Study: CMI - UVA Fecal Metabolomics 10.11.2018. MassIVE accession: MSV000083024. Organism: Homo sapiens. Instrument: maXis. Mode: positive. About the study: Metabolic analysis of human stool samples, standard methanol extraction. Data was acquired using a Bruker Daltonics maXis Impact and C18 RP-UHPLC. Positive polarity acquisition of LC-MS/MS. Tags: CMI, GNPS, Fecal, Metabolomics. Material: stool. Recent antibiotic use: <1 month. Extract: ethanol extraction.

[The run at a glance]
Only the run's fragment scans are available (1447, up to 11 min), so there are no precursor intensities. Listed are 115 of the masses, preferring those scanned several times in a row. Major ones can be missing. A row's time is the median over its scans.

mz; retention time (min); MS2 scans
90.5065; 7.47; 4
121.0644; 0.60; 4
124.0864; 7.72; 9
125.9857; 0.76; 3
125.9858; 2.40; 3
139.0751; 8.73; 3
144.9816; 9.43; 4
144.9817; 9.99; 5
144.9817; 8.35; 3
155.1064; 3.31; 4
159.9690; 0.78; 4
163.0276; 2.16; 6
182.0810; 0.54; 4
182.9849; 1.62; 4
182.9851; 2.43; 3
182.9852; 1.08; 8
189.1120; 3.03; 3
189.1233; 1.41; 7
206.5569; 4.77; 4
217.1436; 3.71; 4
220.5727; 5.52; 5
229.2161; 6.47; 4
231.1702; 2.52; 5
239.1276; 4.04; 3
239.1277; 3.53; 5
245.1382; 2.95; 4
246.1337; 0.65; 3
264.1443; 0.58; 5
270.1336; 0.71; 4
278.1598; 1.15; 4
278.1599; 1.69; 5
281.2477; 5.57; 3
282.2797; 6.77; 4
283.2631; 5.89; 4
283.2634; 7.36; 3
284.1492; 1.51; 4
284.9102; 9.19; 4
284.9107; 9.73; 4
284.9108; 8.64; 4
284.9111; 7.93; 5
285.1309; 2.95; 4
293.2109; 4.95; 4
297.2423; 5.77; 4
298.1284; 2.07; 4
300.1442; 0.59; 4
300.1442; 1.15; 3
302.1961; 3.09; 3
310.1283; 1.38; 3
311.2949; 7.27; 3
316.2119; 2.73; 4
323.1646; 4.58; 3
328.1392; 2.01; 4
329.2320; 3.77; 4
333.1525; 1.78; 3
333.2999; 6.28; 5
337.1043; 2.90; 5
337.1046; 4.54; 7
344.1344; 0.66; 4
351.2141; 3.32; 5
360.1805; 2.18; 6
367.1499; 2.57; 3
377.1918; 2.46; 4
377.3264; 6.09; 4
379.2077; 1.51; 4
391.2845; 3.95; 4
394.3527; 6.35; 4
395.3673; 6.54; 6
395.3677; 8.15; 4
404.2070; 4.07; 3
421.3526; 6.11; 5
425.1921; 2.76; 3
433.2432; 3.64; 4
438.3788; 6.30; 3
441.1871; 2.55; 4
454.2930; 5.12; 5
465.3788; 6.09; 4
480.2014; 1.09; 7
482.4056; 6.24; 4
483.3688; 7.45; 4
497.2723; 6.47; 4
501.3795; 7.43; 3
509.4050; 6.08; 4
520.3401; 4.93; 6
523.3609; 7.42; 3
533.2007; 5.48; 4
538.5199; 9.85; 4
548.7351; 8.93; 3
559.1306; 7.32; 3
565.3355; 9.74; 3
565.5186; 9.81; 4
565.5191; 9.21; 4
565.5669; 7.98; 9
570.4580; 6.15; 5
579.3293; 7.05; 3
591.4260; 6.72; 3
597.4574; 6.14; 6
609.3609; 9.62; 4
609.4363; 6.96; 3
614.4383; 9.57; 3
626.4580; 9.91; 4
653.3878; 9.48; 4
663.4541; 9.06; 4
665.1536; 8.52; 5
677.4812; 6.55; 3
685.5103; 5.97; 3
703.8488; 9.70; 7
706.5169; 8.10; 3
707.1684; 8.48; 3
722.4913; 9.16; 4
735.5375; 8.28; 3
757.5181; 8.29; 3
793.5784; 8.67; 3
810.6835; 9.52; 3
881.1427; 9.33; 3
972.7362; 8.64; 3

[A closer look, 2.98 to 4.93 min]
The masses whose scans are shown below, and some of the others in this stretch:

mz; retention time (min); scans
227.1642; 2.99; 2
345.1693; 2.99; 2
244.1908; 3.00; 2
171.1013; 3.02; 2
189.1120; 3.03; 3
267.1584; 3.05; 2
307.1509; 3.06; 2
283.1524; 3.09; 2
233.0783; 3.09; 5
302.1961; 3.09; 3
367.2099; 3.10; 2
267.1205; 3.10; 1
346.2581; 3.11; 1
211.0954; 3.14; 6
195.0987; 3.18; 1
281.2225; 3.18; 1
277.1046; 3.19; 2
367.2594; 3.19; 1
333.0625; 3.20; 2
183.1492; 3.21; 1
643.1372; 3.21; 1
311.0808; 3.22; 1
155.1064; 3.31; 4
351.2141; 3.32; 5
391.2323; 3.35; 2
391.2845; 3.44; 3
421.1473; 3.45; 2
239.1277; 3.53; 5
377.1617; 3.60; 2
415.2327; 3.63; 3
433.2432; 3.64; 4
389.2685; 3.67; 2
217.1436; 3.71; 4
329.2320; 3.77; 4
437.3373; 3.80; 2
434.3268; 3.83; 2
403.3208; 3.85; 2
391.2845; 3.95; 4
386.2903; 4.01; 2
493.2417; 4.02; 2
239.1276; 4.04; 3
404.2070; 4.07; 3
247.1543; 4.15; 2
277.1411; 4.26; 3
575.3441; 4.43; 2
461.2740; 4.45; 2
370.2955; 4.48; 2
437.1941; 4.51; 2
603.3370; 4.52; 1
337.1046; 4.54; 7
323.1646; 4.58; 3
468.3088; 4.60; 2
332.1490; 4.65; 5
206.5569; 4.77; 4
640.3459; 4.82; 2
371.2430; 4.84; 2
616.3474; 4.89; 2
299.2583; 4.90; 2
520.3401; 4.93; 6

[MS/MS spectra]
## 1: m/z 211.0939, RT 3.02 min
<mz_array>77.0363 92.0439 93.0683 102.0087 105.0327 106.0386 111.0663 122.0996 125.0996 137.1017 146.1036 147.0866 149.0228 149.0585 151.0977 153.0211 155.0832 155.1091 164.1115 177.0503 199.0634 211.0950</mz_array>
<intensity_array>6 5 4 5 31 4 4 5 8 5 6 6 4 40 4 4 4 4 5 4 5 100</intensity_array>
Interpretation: Low-mass fragments fit 111.0663 C4H7N4+, 105.0327 C7H5O+. Possible markers: 105.0327 (benzoyl).

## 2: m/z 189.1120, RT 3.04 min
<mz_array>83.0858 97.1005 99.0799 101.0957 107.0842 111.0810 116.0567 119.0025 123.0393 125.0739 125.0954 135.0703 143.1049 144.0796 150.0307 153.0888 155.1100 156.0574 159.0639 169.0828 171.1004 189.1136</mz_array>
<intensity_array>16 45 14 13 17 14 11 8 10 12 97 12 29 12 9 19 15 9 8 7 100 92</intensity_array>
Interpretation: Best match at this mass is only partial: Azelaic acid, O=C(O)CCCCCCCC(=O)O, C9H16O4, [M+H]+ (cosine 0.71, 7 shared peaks). Formula candidates: C9H17O4+ 0.81. Top candidate: [M+H]+ of C9H16O4. Under C9H17O4+: assigned ions: 171.1004 C9H15O3+, 159.0639 C7H11O4+, 125.0954 C8H13O+, 111.0810 C7H11O+, 107.0842 C8H11+, 101.0957 C6H13O+, 99.0799 C6H11O+, 97.1005 C7H13+, 83.0858 C6H11+. Precursor loses H2O to 171.1004, CH2O2 to 143.1049, CH2O2 + H2O to 125.0954.

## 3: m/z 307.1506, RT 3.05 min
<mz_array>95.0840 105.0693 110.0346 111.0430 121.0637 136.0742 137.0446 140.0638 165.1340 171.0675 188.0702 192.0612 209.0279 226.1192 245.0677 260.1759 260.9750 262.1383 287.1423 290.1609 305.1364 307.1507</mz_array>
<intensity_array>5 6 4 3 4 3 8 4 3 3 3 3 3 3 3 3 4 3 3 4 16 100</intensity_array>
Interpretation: Tentative composition C15H24NaO5+. A better scan would help confirm this.

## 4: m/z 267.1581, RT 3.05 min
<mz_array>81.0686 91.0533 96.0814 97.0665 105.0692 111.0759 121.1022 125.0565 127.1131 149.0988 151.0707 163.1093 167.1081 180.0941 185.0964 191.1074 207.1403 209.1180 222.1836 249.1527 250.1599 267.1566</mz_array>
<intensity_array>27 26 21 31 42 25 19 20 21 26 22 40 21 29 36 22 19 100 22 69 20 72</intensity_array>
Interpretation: Composition C15H23O4+; not identified further. A better scan would help confirm this.

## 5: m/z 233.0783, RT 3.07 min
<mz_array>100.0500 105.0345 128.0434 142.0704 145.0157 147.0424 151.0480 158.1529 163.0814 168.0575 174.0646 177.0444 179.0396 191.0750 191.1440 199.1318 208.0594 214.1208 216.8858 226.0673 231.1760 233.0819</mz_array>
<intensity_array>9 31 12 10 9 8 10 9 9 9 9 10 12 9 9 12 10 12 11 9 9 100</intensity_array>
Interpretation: Low-mass fragments fit 100.0500 C3H6N3O+.

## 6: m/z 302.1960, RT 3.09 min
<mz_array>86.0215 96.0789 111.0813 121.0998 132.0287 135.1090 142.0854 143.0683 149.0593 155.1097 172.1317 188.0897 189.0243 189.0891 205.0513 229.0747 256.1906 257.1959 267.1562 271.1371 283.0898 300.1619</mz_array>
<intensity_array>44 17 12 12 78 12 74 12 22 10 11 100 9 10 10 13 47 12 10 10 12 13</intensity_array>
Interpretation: Ion C15H28NO5+, likely [M+H]+ of C15H27NO5; structure open.

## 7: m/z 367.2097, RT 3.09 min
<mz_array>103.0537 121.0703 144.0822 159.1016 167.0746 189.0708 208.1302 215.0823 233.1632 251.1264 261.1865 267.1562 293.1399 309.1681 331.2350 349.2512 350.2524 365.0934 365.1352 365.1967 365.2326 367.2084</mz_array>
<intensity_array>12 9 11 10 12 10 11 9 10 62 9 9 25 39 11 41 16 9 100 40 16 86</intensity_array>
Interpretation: Tentative composition C18H32NaO6+. A better scan would help confirm this.

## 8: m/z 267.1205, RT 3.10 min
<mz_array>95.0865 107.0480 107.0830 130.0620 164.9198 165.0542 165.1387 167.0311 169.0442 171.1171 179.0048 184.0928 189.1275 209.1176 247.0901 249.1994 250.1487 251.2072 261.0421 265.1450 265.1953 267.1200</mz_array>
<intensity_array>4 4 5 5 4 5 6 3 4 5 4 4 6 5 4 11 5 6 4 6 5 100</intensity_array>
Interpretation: Tentative composition C12H20NaO5+. This ion alone may not settle the call.

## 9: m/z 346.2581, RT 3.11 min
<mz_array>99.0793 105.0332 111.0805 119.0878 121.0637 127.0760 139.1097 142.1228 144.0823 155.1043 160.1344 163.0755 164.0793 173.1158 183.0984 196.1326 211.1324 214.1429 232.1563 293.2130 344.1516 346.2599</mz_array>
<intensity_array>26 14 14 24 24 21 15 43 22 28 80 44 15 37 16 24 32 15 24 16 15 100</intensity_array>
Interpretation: Low-mass fragments fit 111.0805 C7H11O+.

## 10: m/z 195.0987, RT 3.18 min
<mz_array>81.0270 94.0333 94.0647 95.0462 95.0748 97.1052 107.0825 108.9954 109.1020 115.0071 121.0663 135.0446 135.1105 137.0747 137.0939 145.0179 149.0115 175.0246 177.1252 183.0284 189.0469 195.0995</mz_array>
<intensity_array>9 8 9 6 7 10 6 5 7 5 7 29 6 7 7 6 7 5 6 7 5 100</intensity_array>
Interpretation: Tentative composition C9H16NaO3+. A better scan would help confirm this.

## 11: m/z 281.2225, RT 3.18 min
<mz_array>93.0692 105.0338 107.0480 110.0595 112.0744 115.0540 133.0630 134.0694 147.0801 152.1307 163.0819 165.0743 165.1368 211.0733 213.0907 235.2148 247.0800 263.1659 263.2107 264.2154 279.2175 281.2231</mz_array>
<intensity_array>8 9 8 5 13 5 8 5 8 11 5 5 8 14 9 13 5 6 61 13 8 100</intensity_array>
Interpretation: Formula candidates: C16H29N2O2+ 0.83. Top candidate: [M+H]+ of C16H28N2O2. Under C16H29N2O2+: assigned ions: 263.2107 C16H27N2O+, 147.0801 C10H11O+, 115.0540 C9H7+, 112.0744 C6H10NO+, 110.0595 C6H8NO+, 107.0480 C7H7O+, 105.0338 C7H5O+, 93.0692 C7H9+. Precursor loses H2O to 263.2107.

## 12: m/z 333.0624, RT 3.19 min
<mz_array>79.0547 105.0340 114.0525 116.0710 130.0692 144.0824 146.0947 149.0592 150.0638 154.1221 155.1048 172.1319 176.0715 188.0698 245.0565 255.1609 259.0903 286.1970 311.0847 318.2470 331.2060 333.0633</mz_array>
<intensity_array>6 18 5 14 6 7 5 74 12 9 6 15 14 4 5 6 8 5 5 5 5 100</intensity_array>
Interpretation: Tentatively Sulfadimethoxine, COc1cc(NS(=O)(=O)c2ccc(N)cc2)nc(OC)n1 (C12H14N4O4S, [M+Na]+). This ion alone may not settle the call. Estimated probability 0.54.
Assigned peaks: m/z 79.0547 C6H7+ | m/z 105.0340 C7H5O+ | m/z 114.0525 C3H9NNaO2+ | m/z 116.0710 C5H10NO2+ | m/z 149.0592 C9H9O2+ | m/z 188.0698 C11H10NO2+ | m/z 333.0633 C12H14N4NaO4S+ (precursor)

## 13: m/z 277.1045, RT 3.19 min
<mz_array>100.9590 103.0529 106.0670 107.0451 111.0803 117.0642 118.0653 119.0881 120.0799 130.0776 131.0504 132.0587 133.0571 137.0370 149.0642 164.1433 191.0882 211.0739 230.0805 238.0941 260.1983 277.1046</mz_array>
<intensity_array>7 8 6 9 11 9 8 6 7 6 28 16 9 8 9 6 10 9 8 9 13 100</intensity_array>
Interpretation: Low-mass fragments fit 111.0803 C7H11O+.

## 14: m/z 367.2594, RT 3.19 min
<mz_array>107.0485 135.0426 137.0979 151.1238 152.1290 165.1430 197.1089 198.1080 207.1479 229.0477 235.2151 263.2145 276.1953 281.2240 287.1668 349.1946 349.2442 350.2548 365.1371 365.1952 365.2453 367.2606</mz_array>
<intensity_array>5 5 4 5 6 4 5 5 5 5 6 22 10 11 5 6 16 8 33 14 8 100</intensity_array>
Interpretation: Precursor loses C3H9NO2 to 276.1953. Low-mass fragments fit 107.0485 C7H7O+.

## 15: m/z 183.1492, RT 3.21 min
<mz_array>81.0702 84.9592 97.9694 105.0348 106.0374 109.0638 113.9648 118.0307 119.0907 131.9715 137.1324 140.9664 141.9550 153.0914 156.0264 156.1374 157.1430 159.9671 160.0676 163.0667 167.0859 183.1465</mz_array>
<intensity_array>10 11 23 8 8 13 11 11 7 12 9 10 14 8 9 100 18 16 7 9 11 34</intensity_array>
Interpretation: Composition C10H19N2O+; not identified further. A better scan would help confirm this.

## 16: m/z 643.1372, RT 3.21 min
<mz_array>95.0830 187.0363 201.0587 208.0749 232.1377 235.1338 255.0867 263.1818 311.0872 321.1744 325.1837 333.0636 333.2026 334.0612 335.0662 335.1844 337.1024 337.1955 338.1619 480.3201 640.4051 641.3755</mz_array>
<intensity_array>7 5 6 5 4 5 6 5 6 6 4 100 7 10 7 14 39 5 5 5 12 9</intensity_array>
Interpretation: Appears at about the same time as scan 12, and the two masses fit one molecule, C12H14N4O4S, as [M+Na]+ there and [2M+Na]+ here. That would make the ion C24H28N8NaO8S2+.
Assigned peaks: m/z 232.1377 C6H19N5NaO3+ | m/z 333.2026 C16H25N6O2+

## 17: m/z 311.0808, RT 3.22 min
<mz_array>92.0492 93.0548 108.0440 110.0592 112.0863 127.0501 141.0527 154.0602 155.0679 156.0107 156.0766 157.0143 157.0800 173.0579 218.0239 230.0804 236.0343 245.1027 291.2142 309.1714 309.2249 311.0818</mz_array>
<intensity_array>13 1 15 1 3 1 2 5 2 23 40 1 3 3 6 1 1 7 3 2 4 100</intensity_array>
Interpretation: Elutes with scan 12, and the two masses fit one molecule, C12H14N4O4S, as [M+Na]+ there and [M+H]+ here. [M+H]+ of Sulfadimethoxine (C12H14N4O4S); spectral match. COc1cc(NS(=O)(=O)c2ccc(N)cc2)nc(OC)n1 Ambiguous: Sulfadoxine (COc1ncnc(NS(=O)(=O)c2ccc(N)cc2)c1OC) fits too.
Assigned peaks: m/z 92.0492 C6H6N+ | m/z 108.0440 C6H6NO+ | m/z 110.0592 C6H8NO+ | m/z 127.0501 C5H7N2O2+ | m/z 154.0602 C6H8N3O2+ | m/z 156.0107 C6H6NO2S+ | m/z 156.0766 C6H10N3O2+ | m/z 218.0239 C9H6N4OS+• | m/z 245.1027 C12H13N4O2+ (loss of H2O2S) | m/z 311.0818 C12H15N4O4S+ (precursor)

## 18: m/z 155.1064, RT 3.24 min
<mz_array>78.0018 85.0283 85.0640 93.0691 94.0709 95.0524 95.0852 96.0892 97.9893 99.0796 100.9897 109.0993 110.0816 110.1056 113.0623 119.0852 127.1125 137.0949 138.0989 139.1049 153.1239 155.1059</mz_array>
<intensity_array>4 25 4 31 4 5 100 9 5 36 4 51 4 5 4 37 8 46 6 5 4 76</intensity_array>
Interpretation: Ion C9H15O2+, likely [M+H]+ of C9H14O2; structure open. Estimated probability 0.90.
Candidates for C9H14O2 [M+H]+, with the chance of each: 5-pent-1-enyloxolan-2-one, CCCC=CC1CCC(=O)O1: 0.14 | 5-(3-methylbut-1-enyl)oxolan-2-one, CC(C)C=CC1CCC(=O)O1: 0.04 | other: 0.82
Assigned peaks: m/z 85.0283 C4H5O2+ (loss of C5H10) | m/z 85.0640 C5H9O+ (loss of C4H6O) | m/z 93.0691 C7H9+ (loss of C2H6O2) | m/z 95.0852 C7H11+ (loss of C2H4O2) | m/z 99.0796 C6H11O+ (loss of C3H4O) | m/z 119.0852 C9H11+ (loss of 2 H2O) | m/z 137.0949 C9H13O+ (loss of H2O) | m/z 155.1059 C9H15O2+ (precursor)

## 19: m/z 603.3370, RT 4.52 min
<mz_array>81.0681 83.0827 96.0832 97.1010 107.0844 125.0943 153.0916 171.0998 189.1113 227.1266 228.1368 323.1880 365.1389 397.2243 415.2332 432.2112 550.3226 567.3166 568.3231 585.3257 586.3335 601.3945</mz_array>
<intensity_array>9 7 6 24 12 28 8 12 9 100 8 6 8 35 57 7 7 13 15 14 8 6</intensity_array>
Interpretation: Tentative composition C30H51O12+. Estimated probability 0.80.
Assigned peaks: m/z 97.1010 C7H13+ | m/z 107.0844 C8H11+ | m/z 189.1113 C9H17O4+ | m/z 227.1266 C12H19O4+ | m/z 568.3231 C30H48O10+• | m/z 585.3257 C30H49O11+ (loss of H2O)

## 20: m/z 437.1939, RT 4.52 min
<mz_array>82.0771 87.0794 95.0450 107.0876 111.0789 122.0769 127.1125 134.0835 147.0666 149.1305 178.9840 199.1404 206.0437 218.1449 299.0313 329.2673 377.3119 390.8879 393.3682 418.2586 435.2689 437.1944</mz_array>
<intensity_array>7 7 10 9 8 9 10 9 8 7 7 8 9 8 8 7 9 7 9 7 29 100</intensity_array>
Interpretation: Tentative composition C24H30NaO6+. A better scan would help confirm this.

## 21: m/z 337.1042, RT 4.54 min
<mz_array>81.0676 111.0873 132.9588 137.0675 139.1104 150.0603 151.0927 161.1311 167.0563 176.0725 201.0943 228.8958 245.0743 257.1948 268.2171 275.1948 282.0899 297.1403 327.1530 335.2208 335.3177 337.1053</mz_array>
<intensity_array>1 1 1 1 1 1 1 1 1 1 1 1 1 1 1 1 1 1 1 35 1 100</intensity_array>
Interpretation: Tentative composition C18H18NaO5+. This ion alone may not settle the call.

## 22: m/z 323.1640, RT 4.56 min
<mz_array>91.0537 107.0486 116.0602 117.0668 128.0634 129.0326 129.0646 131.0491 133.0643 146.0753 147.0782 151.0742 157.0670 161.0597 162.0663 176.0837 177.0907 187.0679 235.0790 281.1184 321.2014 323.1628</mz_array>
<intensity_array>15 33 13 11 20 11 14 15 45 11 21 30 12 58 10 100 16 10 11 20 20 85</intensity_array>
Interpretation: Tentative composition C21H23O3+. A better scan would help confirm this.

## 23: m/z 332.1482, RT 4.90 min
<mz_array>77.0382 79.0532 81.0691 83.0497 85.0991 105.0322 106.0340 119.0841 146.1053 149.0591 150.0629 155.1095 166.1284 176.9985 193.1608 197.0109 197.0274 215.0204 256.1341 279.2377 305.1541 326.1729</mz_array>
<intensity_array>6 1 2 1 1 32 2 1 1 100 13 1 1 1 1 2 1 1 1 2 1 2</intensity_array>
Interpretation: Likely Diethylene glycol dibenzoate, O=C(OCCOCCOC(=O)c1ccccc1)c1ccccc1 (C18H18O5, [M+NH4]+). A better scan would help confirm this. Estimated probability 0.79.
Candidates for C18H18O5 [M+NH4]+, with the chance of each: Diethylene glycol dibenzoate, O=C(OCCOCCOC(=O)c1ccccc1)c1ccccc1: 0.79 | other: 0.21
Assigned peaks: m/z 77.0382 C6H5+ phenyl | m/z 105.0322 C7H5O+ benzoyl | m/z 149.0591 C9H9O2+ (piece *CCOC(=O)c1ccccc1)

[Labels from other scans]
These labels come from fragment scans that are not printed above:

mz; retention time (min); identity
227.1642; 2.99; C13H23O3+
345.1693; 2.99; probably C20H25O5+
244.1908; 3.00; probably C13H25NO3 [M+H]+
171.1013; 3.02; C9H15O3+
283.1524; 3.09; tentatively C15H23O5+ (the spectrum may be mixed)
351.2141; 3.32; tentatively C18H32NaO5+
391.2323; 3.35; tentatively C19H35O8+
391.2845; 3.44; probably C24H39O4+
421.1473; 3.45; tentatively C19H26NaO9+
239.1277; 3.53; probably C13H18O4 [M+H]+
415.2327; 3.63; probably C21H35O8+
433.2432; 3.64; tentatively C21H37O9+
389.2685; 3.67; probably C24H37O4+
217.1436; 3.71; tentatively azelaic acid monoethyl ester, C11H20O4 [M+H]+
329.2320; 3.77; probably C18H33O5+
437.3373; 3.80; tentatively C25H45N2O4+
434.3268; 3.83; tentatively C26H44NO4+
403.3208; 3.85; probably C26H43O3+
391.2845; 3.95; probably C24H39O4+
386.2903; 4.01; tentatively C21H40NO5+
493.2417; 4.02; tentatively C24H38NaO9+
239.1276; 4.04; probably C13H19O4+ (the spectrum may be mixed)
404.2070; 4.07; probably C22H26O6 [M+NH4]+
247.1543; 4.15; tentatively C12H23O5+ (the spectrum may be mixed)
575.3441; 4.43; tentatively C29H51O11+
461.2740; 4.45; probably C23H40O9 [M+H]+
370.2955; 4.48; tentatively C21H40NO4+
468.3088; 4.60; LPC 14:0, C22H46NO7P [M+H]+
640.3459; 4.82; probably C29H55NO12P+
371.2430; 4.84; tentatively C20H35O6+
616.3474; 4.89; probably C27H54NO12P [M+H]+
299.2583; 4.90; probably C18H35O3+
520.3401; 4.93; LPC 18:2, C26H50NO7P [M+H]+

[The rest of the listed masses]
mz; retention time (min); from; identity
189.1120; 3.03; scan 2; unlabelled
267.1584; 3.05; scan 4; probably C15H23O4+
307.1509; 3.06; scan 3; tentatively C15H24NaO5+
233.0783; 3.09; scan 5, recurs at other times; unlabelled (perhaps background, or a peak's tail)
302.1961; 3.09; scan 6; probably C15H27NO5 [M+H]+
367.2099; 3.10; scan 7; tentatively C18H32NaO6+
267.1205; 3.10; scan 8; tentatively C12H20NaO5+
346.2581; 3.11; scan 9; unlabelled
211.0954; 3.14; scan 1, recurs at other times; unlabelled (perhaps background, or a peak's tail)
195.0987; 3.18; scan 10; tentatively C9H16NaO3+
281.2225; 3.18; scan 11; unlabelled
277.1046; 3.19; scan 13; unlabelled
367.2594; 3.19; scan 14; unlabelled
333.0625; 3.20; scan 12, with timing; probably [M+Na]+ of the molecule that gives 311.0808 (putatively Sulfadimethoxine or an isomer), often an added standard
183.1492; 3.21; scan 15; probably C10H19N2O+
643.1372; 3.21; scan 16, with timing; probably [2M+Na]+ of the molecule that gives 311.0808 (putatively Sulfadimethoxine or an isomer), often an added standard
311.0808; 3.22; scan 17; putatively Sulfadimethoxine or an isomer, C12H14N4O4S [M+H]+, often an added standard
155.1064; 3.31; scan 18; probably C9H14O2 [M+H]+
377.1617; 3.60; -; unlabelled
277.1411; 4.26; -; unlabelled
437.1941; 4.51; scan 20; tentatively C24H30NaO6+
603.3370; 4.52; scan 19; tentatively C30H51O12+
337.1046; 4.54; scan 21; tentatively C18H18NaO5+
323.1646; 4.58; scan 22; tentatively C21H23O3+
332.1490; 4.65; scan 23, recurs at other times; likely Diethylene glycol dibenzoate, C18H18O5 [M+NH4]+, usually a lab contaminant (perhaps background, or a peak's tail)
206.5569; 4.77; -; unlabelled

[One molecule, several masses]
- At 3.22 min, 3 masses probably come from one molecule, putatively Sulfadimethoxine or an isomer (C12H14N4O4S), often an added standard: 311.0808 [M+H]+, 333.0625 [M+Na]+ and 643.1372 [2M+Na]+.